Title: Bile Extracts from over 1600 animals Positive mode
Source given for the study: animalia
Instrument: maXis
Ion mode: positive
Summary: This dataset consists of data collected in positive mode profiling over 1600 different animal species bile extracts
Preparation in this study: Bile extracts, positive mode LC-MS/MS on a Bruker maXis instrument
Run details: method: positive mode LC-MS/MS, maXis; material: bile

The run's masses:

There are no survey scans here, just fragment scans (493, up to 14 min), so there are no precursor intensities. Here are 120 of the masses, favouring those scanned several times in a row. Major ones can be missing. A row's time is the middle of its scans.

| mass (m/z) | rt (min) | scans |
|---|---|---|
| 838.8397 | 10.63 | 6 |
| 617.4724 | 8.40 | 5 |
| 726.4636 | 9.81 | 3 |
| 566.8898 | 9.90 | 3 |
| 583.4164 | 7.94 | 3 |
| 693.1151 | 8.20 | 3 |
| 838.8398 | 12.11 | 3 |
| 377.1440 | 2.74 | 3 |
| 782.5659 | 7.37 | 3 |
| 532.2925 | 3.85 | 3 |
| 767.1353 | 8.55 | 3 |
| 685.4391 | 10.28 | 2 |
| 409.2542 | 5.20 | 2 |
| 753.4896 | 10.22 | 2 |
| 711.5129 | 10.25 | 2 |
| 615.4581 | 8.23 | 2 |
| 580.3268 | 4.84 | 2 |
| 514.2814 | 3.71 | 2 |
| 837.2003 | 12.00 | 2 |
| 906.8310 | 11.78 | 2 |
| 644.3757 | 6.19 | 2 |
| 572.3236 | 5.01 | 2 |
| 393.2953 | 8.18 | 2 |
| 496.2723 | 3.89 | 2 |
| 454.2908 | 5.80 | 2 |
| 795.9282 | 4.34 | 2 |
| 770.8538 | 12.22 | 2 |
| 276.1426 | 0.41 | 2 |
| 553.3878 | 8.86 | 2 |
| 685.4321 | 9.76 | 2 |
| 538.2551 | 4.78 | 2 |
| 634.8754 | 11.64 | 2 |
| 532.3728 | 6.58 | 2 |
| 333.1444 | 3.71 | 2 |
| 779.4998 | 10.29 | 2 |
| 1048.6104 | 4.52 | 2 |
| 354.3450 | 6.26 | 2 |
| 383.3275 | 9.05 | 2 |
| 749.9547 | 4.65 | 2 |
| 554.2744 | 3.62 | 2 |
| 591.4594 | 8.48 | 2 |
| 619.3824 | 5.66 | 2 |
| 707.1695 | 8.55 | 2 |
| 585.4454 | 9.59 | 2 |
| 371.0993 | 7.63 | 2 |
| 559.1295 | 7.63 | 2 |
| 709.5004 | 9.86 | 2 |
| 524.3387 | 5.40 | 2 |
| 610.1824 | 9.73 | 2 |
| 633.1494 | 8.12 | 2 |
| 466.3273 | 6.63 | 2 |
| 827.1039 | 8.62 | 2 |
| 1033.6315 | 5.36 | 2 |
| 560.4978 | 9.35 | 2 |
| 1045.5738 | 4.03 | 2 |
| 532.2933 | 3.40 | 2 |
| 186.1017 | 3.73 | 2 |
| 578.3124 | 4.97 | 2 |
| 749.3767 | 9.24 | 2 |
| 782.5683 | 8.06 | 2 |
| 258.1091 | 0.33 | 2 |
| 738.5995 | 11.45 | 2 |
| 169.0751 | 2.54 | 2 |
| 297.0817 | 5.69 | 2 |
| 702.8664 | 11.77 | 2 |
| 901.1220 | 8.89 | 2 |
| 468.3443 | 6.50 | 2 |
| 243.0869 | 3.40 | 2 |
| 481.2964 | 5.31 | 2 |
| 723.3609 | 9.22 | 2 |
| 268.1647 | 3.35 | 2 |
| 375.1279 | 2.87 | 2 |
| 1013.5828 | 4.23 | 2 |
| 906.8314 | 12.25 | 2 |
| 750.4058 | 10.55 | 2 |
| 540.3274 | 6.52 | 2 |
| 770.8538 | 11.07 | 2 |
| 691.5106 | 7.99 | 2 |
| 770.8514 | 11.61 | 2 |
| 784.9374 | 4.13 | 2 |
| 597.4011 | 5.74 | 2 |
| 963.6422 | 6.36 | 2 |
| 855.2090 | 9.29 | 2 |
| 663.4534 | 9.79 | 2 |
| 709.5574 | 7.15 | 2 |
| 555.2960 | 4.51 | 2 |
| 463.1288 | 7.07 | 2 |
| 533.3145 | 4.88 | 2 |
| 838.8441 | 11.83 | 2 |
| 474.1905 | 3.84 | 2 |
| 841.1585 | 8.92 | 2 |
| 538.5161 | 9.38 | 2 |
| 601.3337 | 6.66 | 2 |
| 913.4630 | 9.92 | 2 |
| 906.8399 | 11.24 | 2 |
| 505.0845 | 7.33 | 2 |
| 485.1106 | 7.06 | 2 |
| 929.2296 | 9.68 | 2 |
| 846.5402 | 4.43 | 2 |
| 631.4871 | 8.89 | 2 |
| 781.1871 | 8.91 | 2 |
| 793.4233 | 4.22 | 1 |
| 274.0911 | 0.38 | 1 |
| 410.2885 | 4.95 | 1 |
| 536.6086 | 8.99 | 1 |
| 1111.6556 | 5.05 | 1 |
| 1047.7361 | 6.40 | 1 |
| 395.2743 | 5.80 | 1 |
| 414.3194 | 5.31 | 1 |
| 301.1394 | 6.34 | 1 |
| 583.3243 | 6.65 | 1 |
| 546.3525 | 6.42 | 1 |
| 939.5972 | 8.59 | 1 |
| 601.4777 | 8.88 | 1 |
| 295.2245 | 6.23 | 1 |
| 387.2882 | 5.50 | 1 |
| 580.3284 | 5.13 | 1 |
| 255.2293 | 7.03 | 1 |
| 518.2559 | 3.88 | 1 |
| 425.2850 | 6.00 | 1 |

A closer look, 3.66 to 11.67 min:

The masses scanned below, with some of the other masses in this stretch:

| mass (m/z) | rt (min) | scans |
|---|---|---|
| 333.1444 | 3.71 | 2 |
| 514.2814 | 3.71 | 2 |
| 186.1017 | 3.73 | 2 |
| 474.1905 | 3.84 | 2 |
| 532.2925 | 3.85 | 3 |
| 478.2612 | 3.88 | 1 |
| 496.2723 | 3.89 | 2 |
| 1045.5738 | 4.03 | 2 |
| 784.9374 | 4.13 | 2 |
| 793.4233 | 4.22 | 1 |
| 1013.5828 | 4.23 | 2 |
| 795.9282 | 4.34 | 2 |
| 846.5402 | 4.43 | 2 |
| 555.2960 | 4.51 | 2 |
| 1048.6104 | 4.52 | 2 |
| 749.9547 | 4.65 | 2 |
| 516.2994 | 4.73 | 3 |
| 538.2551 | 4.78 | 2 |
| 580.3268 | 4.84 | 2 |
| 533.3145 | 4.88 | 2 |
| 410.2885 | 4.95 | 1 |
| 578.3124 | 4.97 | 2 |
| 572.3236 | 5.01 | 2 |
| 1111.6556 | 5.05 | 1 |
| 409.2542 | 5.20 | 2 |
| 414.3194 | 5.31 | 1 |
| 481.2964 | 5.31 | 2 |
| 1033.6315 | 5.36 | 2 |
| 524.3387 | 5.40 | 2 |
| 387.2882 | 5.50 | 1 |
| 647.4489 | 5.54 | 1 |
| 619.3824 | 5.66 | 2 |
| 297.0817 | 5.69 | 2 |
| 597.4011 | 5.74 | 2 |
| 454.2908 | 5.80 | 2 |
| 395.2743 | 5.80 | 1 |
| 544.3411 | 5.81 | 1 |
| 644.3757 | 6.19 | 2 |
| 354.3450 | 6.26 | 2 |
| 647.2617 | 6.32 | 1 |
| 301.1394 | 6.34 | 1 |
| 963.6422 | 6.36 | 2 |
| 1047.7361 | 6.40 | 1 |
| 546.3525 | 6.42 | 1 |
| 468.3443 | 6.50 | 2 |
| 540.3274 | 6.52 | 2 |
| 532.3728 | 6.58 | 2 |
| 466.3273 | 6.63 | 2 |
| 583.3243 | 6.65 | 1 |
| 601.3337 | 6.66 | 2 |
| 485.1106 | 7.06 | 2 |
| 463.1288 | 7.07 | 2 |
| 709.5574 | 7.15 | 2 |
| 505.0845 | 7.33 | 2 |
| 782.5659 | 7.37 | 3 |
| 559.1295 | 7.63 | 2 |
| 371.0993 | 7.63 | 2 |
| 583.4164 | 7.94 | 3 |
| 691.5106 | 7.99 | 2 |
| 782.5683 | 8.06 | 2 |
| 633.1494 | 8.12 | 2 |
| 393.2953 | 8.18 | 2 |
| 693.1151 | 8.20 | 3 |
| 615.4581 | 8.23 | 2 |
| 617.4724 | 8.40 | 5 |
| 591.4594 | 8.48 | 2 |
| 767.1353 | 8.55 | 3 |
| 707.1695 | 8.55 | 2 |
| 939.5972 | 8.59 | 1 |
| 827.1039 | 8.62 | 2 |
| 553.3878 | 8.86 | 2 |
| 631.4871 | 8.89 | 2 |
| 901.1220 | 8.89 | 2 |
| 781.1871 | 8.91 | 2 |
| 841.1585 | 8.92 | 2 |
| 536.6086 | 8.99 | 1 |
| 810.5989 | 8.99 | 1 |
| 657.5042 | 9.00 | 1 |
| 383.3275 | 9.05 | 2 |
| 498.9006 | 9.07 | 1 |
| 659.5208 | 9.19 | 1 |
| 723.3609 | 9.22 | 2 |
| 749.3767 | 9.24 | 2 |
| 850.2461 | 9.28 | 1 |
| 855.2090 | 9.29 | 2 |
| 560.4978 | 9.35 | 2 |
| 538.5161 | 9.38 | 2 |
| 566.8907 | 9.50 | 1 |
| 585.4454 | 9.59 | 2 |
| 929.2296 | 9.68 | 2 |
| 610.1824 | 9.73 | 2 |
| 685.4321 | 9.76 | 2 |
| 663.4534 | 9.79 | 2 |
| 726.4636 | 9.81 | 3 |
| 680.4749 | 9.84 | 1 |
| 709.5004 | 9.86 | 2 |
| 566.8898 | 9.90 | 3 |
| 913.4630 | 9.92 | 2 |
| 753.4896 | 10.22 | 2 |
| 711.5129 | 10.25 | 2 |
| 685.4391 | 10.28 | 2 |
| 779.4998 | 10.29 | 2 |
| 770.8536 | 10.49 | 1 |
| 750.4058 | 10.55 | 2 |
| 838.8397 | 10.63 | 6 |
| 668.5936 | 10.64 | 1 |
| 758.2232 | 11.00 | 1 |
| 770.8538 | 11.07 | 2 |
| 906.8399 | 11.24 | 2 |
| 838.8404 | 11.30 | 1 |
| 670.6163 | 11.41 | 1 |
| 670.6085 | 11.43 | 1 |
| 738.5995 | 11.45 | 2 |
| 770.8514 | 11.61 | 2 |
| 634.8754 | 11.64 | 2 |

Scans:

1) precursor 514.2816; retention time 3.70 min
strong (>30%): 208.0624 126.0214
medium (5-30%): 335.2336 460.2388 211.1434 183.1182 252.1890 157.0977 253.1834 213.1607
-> The ion is C26H44NO7S+. (p = 0.98).
Possible structures for C26H43NO7S [M+H]+ (probability): CC(CCC(=O)NCCS(=O)(=O)O)C1C(O)CC2C3C(O)CC4CC(=O)CCC4(C)C3CCC21C (in silico) (13%); 7-oxo-taurodeoxycholate, CC(CCC(=O)NCCS(=O)(=O)O)C1CCC2C3C(=O)CC4CC(O)CCC4(C)C3CC(O)C12C (7%); other (80%)
Peaks: 126.0214 = C2H8NO3S+; 183.1182 = C11H19S+; 208.0624 = C7H14NO4S+; 335.2336 = C24H31O+

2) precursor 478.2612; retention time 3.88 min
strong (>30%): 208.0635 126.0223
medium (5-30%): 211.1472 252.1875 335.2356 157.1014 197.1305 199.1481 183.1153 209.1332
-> Level 3: related to the [M+H-2H2O]+ ion of a known compound, CC(CCC(=O)NCCS(=O)(=O)O)C1C(O)CC2C3C(O)CC4CC(O)CCC4(C)C3CCC21C, with -H2 (-2.0157 Da). That gives C26H40NO5S+. The link is tentative.
Peaks: 126.0223 = C2H8NO3S+; 157.1014 = C12H13+; 183.1153 = C14H15+; 197.1305 = C15H17+; 199.1481 = C15H19+; 208.0635 = C7H14NO4S+; 211.1472 = C16H19+; 252.1875 = C19H24+•; 335.2356 = C24H31O+

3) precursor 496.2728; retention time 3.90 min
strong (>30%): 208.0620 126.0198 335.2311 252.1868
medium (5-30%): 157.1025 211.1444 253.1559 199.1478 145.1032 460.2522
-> The ion is C26H42NO6S+. (p = 0.99). Likely class: Steroids and steroid derivatives.
Peaks: 145.1032 = C8H17S+; 199.1478 = C15H19+; 208.0620 = C7H14NO4S+; 252.1868 = C19H24+•; 253.1559 = C18H21O+; 460.2522 = C26H38NO4S+ loss of 2 H2O

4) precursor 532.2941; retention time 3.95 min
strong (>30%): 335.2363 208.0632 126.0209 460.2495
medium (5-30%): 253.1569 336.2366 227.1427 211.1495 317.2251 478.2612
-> C26H46NO8S+; most likely C26H45NO8S as [M+H]+. No structure assigned. (p = 0.98).
Peaks: 126.0209 = C2H8NO3S+; 208.0632 = C7H14NO4S+; 211.1495 = C13H23S+; 227.1427 = C16H19O+; 253.1569 = C18H21O+; 317.2251 = C24H29+; 460.2495 = C26H38NO4S+; 478.2612 = C26H40NO5S+ loss of 3 H2O

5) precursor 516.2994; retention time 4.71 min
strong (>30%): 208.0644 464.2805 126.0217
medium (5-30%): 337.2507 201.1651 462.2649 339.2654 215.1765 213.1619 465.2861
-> Level 3: C26H45NO7S | [M+H]+ | Taurocholic acid or isomer | CC(CCC(O)=NCCS(=O)(=O)O)C1CCC2C3C(O)CC4CC(O)CCC4(C)C3CC(O)C12C The isomer CC(CCC(=O)NCCS(=O)(=O)O)C1C(O)CC2C3C(O)CC4CC(O)CCC4(C)C3CCC21C fits about as well.
Peaks: 126.0217 = C2H8NO3S+; 201.1651 = C12H25S+; 208.0644 = C7H14NO4S+; 213.1619 = C16H21+; 337.2507 = C24H33O+; 339.2654 = C24H35O+; 462.2649 = C26H40NO4S+ loss of 3 H2O

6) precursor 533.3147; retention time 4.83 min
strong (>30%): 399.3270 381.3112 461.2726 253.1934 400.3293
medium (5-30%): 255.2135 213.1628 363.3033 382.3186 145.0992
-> C27H48O8S, [M+H]+: C1CC2(C)C(CC1O)CC(O)C1C2CC(O)C2(C)C(C(C)CCCC(C)(O)COS(=O)(=O)O)CCC12 or an isomer (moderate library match).
Peaks: 213.1628 = C16H21+; 253.1934 = C19H25+; 255.2135 = C16H31S+; 399.3270 = C24H47O2S+; 461.2726 = C27H41O4S+

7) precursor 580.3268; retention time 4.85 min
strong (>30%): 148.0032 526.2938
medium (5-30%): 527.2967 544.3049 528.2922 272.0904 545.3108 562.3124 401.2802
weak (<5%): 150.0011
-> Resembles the [M+Na]+ spectrum of (((3a,7a,14a)-3,7,14-trihydroxy-24-oxocholan-24-yl)amino)ethanesulfonic acid (CC(CCC(=O)NCCS(=O)(=O)O)C1CCC2(O)C3C(O)CC4CC(O)CCC4(C)C3CCC12C, m/z 538.2809); the precursor differs by +C3H6. That gives C29H51NO7S ([M+Na]+). The formula is firmer than the structure.
Peaks: 528.2922 = C25H47NNaO7S+ loss of C4H4; 562.3124 = C29H49NNaO6S+ loss of H2O

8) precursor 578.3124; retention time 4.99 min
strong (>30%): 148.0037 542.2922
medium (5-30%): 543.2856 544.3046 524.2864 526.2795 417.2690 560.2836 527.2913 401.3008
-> C29H49NNaO7S+; most likely C29H49NO7S as [M+Na]+. No structure assigned. (p = 0.92).
Peaks: 148.0037 = C2H7NNaO3S+

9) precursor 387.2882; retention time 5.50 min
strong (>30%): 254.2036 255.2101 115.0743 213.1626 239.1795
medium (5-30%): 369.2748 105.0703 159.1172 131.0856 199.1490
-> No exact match. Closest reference: a known compound, CC(CCC(=O)O)C1C(O)CC2C3C(O)CC4CC(O)CCC4(C)C3CCC21C ([M+H-2H2O]+ 373.2737), shifted by +14.0157 (+CH2). That gives C25H39O3+. Most simply one more CH2 (methylated form or homolog), position undetermined. The link is tentative.
Peaks: 105.0703 = C8H9+; 115.0743 = C6H11O2+; 131.0856 = C10H11+; 159.1172 = C12H15+; 213.1626 = C16H21+; 239.1795 = C18H23+; 254.2036 = C19H26+•; 255.2101 = C19H27+; 369.2748 = C25H37O2+ loss of H2O

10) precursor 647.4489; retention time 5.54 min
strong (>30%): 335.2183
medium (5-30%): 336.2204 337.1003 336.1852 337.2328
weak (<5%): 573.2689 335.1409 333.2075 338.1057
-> The ion is C36H64NaO8+. (p = 0.98).
Peaks: 337.2328 = C18H34NaO4+

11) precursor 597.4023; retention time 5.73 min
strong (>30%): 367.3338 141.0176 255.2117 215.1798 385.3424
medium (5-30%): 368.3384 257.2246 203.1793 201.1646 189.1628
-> C33H57O9+; most likely C33H56O9 as [M+H]+. No structure assigned. (p = 0.96).
Peaks: 141.0176 = C6H5O4+; 189.1628 = C14H21+; 203.1793 = C15H23+; 215.1798 = C16H23+; 257.2246 = C19H29+; 367.3338 = C27H43+; 385.3424 = C27H45O+

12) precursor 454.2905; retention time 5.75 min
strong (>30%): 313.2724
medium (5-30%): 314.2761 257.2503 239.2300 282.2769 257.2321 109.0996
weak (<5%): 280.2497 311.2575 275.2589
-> Lipid: LPE 16:0 (C21H44NO7P, [M+H]+). Branching and the place of the chain on the backbone are not determined.
Peaks: 109.0996 = C8H13+; 282.2769 = C18H36NO+; 311.2575 = C19H35O3+; 313.2724 = C19H37O3+

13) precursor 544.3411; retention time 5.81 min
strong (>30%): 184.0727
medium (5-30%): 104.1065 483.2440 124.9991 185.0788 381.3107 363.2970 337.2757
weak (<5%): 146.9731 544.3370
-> [M+H]+ of LPC 20:4, C28H50NO7P (rule-based lipid annotation). Double-bond position and branching are not determined.
Peaks: 104.1065 = C5H14NO+; 124.9991 = C2H6O4P+; 184.0727 = C5H15NO4P+; 544.3370 = precursor

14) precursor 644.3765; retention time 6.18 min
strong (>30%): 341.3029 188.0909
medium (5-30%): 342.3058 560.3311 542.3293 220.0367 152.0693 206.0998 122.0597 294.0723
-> C29H59NO12P+; most likely C29H58NO12P as [M+H]+. No structure assigned. (p = 0.95). Likely class: Glycerophospholipids.
Possible structures for C29H58NO12P [M+H]+ (probability): CCCCCCCCCCCCCCCCCC(=O)OCC(O)COP(=O)(O)OCCNCC1(O)OCC(O)C(O)C1O (32%); CCCCCCCCCCCCCCCCCC(=O)OC(CO)COP(=O)(O)OCCNCC1(O)OCC(O)C(O)C1O (17%); other (51%)
Peaks: 122.0597 = C7H8NO+; 152.0693 = C8H10NO2+; 188.0909 = C8H14NO4+; 294.0723 = C10H17NO7P+; 341.3029 = C21H41O3+; 542.3293 = C28H48NO9+; 560.3311 = C28H51NO8P+

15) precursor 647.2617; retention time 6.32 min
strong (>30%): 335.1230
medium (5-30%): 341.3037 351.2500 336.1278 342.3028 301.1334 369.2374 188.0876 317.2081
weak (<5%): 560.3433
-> The ion is C38H40NaO8+. (p = 0.93).
Peaks: 335.1230 = C19H20NaO4+

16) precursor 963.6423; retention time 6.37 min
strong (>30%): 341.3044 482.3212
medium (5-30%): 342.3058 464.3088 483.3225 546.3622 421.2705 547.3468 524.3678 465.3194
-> The ion is C46H97N2O14P2+. (p = 0.95)

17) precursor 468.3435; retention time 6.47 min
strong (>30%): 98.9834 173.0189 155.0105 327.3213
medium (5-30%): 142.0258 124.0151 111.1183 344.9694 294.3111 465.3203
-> The ion is C23H51NO6P+. (p = 1.00).
Peaks: 98.9834 = H4O4P+; 124.0151 = C2H7NO3P+; 142.0258 = C2H9NO4P+; 155.0105 = C3H8O5P+; 173.0189 = C3H10O6P+

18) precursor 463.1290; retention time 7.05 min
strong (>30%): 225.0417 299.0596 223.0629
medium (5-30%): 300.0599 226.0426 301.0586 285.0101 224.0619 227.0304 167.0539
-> Likely siloxane background ion. (p = 0.92)

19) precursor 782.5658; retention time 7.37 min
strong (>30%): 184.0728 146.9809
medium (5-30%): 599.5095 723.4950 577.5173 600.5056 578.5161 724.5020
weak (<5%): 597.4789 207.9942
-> The ion is C42H82NNaO8P+. (p = 0.97). Likely class: Glycerophospholipids.
Peaks: 146.9809 = C2H5NaO4P+; 723.4950 = C39H73NaO8P+ loss of C3H9N

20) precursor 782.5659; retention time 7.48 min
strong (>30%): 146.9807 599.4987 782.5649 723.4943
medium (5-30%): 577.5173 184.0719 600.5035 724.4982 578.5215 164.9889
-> C42H82NNaO8P+; most likely C42H82NO8P as [M+Na]+. No structure assigned. (p = 0.96). Likely class: Glycerophospholipids.
Peaks: 146.9807 = C2H5NaO4P+; 723.4943 = C39H73NaO8P+ loss of C3H9N; 782.5649 = precursor

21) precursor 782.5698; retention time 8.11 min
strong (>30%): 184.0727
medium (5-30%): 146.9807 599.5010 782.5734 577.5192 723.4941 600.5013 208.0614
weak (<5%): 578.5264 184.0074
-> The ion is C42H82NNaO8P+. (p = 0.97).
Peaks: 146.9807 = C2H5NaO4P+; 723.4941 = C39H73NaO8P+ loss of C3H9N

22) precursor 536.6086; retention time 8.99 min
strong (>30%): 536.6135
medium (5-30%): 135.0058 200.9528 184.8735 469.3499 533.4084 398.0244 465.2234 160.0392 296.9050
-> Tentative composition C37H78N+. A better scan would help confirm this.

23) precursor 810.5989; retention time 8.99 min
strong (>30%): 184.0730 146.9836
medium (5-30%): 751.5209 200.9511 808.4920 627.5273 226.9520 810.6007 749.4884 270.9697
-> Likely the lipid PC 38:4 (C46H84NO8P, [M+H]+). (p = 0.76).
Peaks: 146.9836 = C4H4O4P+; 184.0730 = C5H15NO4P+; 751.5209 = C43H76O8P+ loss of C3H9N; 810.6007 = precursor

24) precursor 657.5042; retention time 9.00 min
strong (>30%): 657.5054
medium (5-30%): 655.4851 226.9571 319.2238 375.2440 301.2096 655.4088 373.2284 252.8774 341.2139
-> Tentative composition C39H70NaO6+. A better scan would help confirm this.

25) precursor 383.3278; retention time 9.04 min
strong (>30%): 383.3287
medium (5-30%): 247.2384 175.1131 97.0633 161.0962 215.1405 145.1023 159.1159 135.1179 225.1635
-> The ion is C27H43O+. A better scan would help confirm this.

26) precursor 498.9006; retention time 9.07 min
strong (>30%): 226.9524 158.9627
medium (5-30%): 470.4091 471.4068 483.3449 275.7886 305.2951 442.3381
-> Likely salt cluster ion. (p = 0.80)

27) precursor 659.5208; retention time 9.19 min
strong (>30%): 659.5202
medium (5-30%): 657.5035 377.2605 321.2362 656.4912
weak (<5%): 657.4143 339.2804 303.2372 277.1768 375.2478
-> Tentative composition C39H72NaO6+.

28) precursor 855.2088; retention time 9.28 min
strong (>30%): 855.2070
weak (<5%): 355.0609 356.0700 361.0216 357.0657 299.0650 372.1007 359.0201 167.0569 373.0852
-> Tentative composition C42H40NaO18+. (p = 0.78).
Peaks: 299.0650 = C18H12NaO3+; 359.0201 = C11H12NaO12+; 855.2070 = precursor

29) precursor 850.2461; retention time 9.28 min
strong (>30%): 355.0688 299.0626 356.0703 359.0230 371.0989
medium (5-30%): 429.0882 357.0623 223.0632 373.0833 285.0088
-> Likely siloxane background ion. (p = 0.95)

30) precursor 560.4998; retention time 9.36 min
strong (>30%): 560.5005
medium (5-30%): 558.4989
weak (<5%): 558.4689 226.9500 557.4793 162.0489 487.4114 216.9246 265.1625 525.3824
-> Tentative composition C36H66NO3+. A better scan would help confirm this.

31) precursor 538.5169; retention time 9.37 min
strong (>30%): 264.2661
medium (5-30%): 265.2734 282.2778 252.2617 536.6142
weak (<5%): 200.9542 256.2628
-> Fragments are those of a ceramide. Mass fits Cer 18:1;O2/16:0, C34H67NO3, as [M+H]+. Double-bond positions are not determined.
Peaks: 264.2661 = C18H34N+; 282.2778 = C18H36NO+

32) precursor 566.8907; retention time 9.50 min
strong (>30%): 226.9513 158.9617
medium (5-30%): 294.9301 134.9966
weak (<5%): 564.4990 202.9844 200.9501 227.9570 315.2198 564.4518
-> Likely salt cluster ion. (p = 0.80)

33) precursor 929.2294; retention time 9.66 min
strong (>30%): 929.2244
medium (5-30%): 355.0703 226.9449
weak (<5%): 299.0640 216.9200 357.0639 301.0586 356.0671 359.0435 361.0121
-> Likely siloxane background ion. A better scan would help confirm this. (p = 0.93)

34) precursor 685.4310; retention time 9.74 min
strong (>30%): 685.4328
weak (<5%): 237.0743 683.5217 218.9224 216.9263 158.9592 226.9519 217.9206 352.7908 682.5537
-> Tentative composition C42H63NaO4P+. This ion alone may not settle the call.

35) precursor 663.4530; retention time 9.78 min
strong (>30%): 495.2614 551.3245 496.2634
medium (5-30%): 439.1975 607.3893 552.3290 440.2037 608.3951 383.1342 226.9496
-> [M+H]+ of C42H63O4P, probably Tris(2,4-di-tert-butylphenyl)phosphate, CC(C)(C)c1ccc(OP(=O)(Oc2ccc(C(C)(C)C)cc2C(C)(C)C)Oc2ccc(C(C)(C)C)cc2C(C)(C)C)c(C(C)(C)C)c1. (p = 0.82).
Possible structures for C42H63O4P [M+H]+ (probability): Tris(2,4-di-tert-butylphenyl)phosphate, CC(C)(C)c1ccc(OP(=O)(Oc2ccc(C(C)(C)C)cc2C(C)(C)C)Oc2ccc(C(C)(C)C)cc2C(C)(C)C)c(C(C)(C)C)c1 (82%); other (18%)
Peaks: 495.2614 = C30H40O4P+; 551.3245 = C34H48O4P+; 607.3893 = C38H56O4P+ loss of C4H8

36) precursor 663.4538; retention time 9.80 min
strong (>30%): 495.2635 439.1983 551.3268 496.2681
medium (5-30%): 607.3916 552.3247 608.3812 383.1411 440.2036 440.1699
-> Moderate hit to Tris(2,4-di-tert-butylphenyl)phosphate, CC(C)(C)c1ccc(OP(=O)(Oc2ccc(C(C)(C)C)cc2C(C)(C)C)Oc2ccc(C(C)(C)C)cc2C(C)(C)C)c(C(C)(C)C)c1; C42H63O4P as [M+H]+. The formula is firmer than the structure.
Peaks: 383.1411 = C22H24O4P+; 495.2635 = C30H40O4P+; 551.3268 = C34H48O4P+; 607.3916 = C38H56O4P+ loss of C4H8

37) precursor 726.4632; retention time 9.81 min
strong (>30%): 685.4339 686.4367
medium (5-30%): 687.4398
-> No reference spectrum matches. Formula candidates: C35H68NO14+ 0.09.

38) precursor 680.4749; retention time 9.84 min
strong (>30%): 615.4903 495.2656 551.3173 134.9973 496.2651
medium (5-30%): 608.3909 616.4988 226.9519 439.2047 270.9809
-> Comes out with scan 35, and the two masses fit one molecule, C42H63O4P, as [M+H]+ there and [M+NH4]+ here. The ion is then C42H67NO4P+.

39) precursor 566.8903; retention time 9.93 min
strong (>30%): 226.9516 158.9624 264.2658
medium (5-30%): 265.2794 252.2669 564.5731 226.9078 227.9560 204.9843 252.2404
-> Likely salt cluster ion. A better scan would help confirm this. (p = 0.74)

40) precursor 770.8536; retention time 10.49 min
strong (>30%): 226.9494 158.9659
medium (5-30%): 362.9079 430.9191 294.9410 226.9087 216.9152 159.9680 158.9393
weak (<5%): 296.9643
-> Likely salt cluster ion. (p = 0.90)

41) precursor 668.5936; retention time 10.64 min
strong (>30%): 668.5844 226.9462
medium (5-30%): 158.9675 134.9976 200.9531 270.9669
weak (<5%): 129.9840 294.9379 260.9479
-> Likely inorganic or metal-containing ion. (p = 0.80)

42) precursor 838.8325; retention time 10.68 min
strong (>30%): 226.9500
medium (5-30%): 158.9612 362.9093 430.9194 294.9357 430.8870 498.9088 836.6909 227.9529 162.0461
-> Likely salt cluster ion. A better scan would help confirm this. (p = 0.84)

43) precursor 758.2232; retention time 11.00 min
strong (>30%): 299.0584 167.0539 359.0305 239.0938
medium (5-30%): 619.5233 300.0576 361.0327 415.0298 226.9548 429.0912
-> Likely siloxane background ion. (p = 0.95)

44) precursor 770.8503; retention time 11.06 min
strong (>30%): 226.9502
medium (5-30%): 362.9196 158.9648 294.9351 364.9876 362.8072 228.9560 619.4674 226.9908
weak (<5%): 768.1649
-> Likely salt cluster ion. A better scan would help confirm this. (p = 0.88)

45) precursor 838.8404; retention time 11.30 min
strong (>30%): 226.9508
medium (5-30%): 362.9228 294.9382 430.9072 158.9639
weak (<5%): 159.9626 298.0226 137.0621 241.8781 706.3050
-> Likely salt cluster ion. (p = 0.89)

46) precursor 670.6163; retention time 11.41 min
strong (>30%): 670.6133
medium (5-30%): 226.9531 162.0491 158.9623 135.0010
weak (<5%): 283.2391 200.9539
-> Likely inorganic or metal-containing ion. (p = 0.80)

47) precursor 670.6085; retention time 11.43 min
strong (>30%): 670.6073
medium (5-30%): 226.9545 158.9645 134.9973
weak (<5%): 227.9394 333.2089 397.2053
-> Likely inorganic or metal-containing ion. A better scan would help confirm this. (p = 0.78)

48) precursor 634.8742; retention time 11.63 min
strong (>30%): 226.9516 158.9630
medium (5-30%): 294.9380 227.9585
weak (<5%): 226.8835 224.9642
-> Likely salt cluster ion. (p = 0.80)

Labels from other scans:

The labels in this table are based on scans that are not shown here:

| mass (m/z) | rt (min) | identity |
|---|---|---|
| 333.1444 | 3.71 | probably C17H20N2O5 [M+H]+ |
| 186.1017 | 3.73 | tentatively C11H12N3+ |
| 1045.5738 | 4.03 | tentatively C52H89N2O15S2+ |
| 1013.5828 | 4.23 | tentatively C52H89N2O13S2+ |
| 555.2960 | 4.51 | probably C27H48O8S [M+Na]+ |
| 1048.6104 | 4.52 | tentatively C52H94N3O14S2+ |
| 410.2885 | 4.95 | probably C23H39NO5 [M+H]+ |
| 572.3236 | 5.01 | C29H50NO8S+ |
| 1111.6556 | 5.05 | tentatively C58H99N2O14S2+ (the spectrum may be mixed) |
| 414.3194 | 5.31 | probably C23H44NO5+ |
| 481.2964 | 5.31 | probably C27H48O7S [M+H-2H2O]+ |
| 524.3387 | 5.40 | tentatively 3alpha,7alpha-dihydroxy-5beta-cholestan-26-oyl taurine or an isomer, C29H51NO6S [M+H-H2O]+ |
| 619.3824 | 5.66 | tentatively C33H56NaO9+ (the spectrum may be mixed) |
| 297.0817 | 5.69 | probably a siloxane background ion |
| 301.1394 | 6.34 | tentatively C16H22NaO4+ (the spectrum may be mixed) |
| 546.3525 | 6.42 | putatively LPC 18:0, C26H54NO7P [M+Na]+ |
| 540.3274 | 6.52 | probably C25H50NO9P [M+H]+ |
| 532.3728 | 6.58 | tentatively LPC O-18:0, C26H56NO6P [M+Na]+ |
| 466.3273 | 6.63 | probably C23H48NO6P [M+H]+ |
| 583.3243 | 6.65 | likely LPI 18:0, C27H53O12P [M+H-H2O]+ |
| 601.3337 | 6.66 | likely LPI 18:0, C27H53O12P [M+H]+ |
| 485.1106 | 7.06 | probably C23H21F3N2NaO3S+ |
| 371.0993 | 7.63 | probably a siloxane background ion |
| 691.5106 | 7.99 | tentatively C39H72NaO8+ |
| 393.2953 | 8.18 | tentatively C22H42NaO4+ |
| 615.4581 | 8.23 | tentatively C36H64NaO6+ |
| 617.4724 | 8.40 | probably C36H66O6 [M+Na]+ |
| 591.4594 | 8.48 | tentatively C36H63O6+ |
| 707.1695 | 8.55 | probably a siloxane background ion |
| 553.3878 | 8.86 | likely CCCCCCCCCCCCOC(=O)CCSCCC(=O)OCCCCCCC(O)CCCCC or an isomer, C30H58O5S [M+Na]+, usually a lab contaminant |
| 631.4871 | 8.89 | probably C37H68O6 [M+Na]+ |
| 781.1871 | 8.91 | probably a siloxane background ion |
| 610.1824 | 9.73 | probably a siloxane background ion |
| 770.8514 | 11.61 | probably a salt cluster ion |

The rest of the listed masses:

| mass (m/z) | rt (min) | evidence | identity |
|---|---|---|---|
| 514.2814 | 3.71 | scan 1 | C26H44NO7S+ |
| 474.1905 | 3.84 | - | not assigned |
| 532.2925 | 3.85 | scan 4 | probably C26H45NO8S [M+H]+ |
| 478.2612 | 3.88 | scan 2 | C26H40NO5S+ |
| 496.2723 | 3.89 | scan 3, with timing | probably [M+H-2H2O]+ of the molecule that gives 532.2925 (C26H45NO8S) |
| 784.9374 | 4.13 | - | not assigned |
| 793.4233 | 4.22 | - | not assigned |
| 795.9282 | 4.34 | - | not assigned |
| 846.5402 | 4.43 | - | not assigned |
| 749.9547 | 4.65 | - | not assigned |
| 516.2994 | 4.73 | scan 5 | tentatively Taurocholic acid or an isomer, C26H45NO7S [M+H]+ |
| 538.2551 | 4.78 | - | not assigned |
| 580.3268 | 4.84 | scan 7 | probably C29H51NO7S [M+Na]+ |
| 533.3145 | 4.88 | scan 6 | tentatively CC(CCCC(C)(O)COS(=O)(=O)O)C1CCC2C3C(O)CC4CC(O)CCC4(C)C3CC(O)C12C or an isomer, C27H48O8S [M+H]+ |
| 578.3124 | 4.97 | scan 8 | probably C29H49NO7S [M+Na]+ |
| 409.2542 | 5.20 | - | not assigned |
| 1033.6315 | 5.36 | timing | probably [2M+H]+ of the molecule that gives 481.2964 (C27H48O7S) |
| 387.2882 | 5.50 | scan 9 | C25H39O3+ |
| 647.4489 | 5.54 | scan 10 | C36H64NaO8+ |
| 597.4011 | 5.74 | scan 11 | probably C33H56O9 [M+H]+ |
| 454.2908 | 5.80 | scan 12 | LPE 16:0, C21H44NO7P [M+H]+ |
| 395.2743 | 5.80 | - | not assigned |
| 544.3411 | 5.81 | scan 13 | LPC 20:4, C28H50NO7P [M+H]+ |
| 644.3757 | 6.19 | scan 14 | probably C29H58NO12P [M+H]+ |
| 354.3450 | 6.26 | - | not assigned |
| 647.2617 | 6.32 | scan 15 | C38H40NaO8+ |
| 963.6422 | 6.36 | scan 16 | C46H97N2O14P2+ |
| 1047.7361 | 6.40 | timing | probably [2M+H]+ of the molecule that gives 546.3525 (putatively LPC 18:0) |
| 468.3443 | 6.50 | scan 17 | C23H51NO6P+ |
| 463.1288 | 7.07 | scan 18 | probably a siloxane background ion |
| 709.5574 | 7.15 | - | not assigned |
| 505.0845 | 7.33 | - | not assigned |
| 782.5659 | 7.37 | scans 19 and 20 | probably C42H82NO8P [M+Na]+ |
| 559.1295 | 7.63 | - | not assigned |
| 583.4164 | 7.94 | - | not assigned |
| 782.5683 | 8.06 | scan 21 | C42H82NNaO8P+ |
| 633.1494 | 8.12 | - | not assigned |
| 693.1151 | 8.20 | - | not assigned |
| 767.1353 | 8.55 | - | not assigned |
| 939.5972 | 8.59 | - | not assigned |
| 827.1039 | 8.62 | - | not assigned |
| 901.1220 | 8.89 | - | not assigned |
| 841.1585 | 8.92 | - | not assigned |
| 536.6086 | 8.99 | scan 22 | tentatively C37H78N+ |
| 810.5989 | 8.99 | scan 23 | likely PC 38:4, C46H84NO8P [M+H]+ |
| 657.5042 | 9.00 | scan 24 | tentatively C39H70NaO6+ |
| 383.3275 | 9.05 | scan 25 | probably C27H43O+ |
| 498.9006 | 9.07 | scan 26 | probably a salt cluster ion |
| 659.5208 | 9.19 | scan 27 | tentatively C39H72NaO6+ |
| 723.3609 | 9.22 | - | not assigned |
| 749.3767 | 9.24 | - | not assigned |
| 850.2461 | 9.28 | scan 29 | probably a siloxane background ion |
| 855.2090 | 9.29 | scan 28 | tentatively C42H40NaO18+ |
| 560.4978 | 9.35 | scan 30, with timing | tentatively C36H66NO3+, though it may just be [M+Na]+ of the molecule that gives 538.5161 (Cer 18:1;O2/16:0) |
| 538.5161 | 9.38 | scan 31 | Cer 18:1;O2/16:0, C34H67NO3 [M+H]+ |
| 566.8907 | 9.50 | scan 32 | probably a salt cluster ion |
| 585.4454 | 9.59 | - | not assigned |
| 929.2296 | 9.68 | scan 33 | probably a siloxane background ion |
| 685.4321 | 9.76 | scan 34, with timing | probably [M+Na]+ of the molecule that gives 663.4534 (likely Tris(2,4-di-tert-butylphenyl)phosphate), usually a lab contaminant |
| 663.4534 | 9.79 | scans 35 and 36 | likely Tris(2,4-di-tert-butylphenyl)phosphate, C42H63O4P [M+H]+, usually a lab contaminant |
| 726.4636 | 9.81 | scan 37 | not assigned |
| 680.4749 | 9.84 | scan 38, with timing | probably [M+NH4]+ of the molecule that gives 663.4534 (likely Tris(2,4-di-tert-butylphenyl)phosphate), usually a lab contaminant |
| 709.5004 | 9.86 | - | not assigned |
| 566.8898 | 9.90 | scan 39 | probably a salt cluster ion |
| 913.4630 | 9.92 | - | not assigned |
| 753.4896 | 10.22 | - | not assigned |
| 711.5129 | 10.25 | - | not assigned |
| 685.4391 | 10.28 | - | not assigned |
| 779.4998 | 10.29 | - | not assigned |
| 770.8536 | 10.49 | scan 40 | probably a salt cluster ion |
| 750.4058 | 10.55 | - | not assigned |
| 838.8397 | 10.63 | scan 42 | probably a salt cluster ion |
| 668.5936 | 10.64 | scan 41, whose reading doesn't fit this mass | not assigned |
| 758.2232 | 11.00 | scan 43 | probably a siloxane background ion |
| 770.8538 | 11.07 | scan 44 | probably a salt cluster ion |
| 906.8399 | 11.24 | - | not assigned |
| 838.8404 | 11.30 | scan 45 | probably a salt cluster ion |
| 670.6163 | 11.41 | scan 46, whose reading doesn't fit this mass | not assigned |
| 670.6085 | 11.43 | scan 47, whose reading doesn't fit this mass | not assigned |
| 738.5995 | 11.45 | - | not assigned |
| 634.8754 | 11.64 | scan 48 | probably a salt cluster ion |

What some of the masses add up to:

- At 3.85 min, 2 masses probably come from one molecule, C26H45NO8S: 532.2925 [M+H]+ and 496.2723 [M+H-2H2O]+.
- At 5.31 min, 2 masses probably come from one molecule, C27H48O7S: 481.2964 [M+H-2H2O]+ and 1033.6315 [2M+H]+.
- At 6.42 min, 2 masses probably come from one molecule, putatively LPC 18:0 (C26H54NO7P): 546.3525 [M+Na]+ and 1047.7361 [2M+H]+.
- At 9.79 min, 3 masses probably come from one molecule, likely Tris(2,4-di-tert-butylphenyl)phosphate (C42H63O4P), usually a lab contaminant: 663.4534 [M+H]+, 685.4321 [M+Na]+ and 680.4749 [M+NH4]+.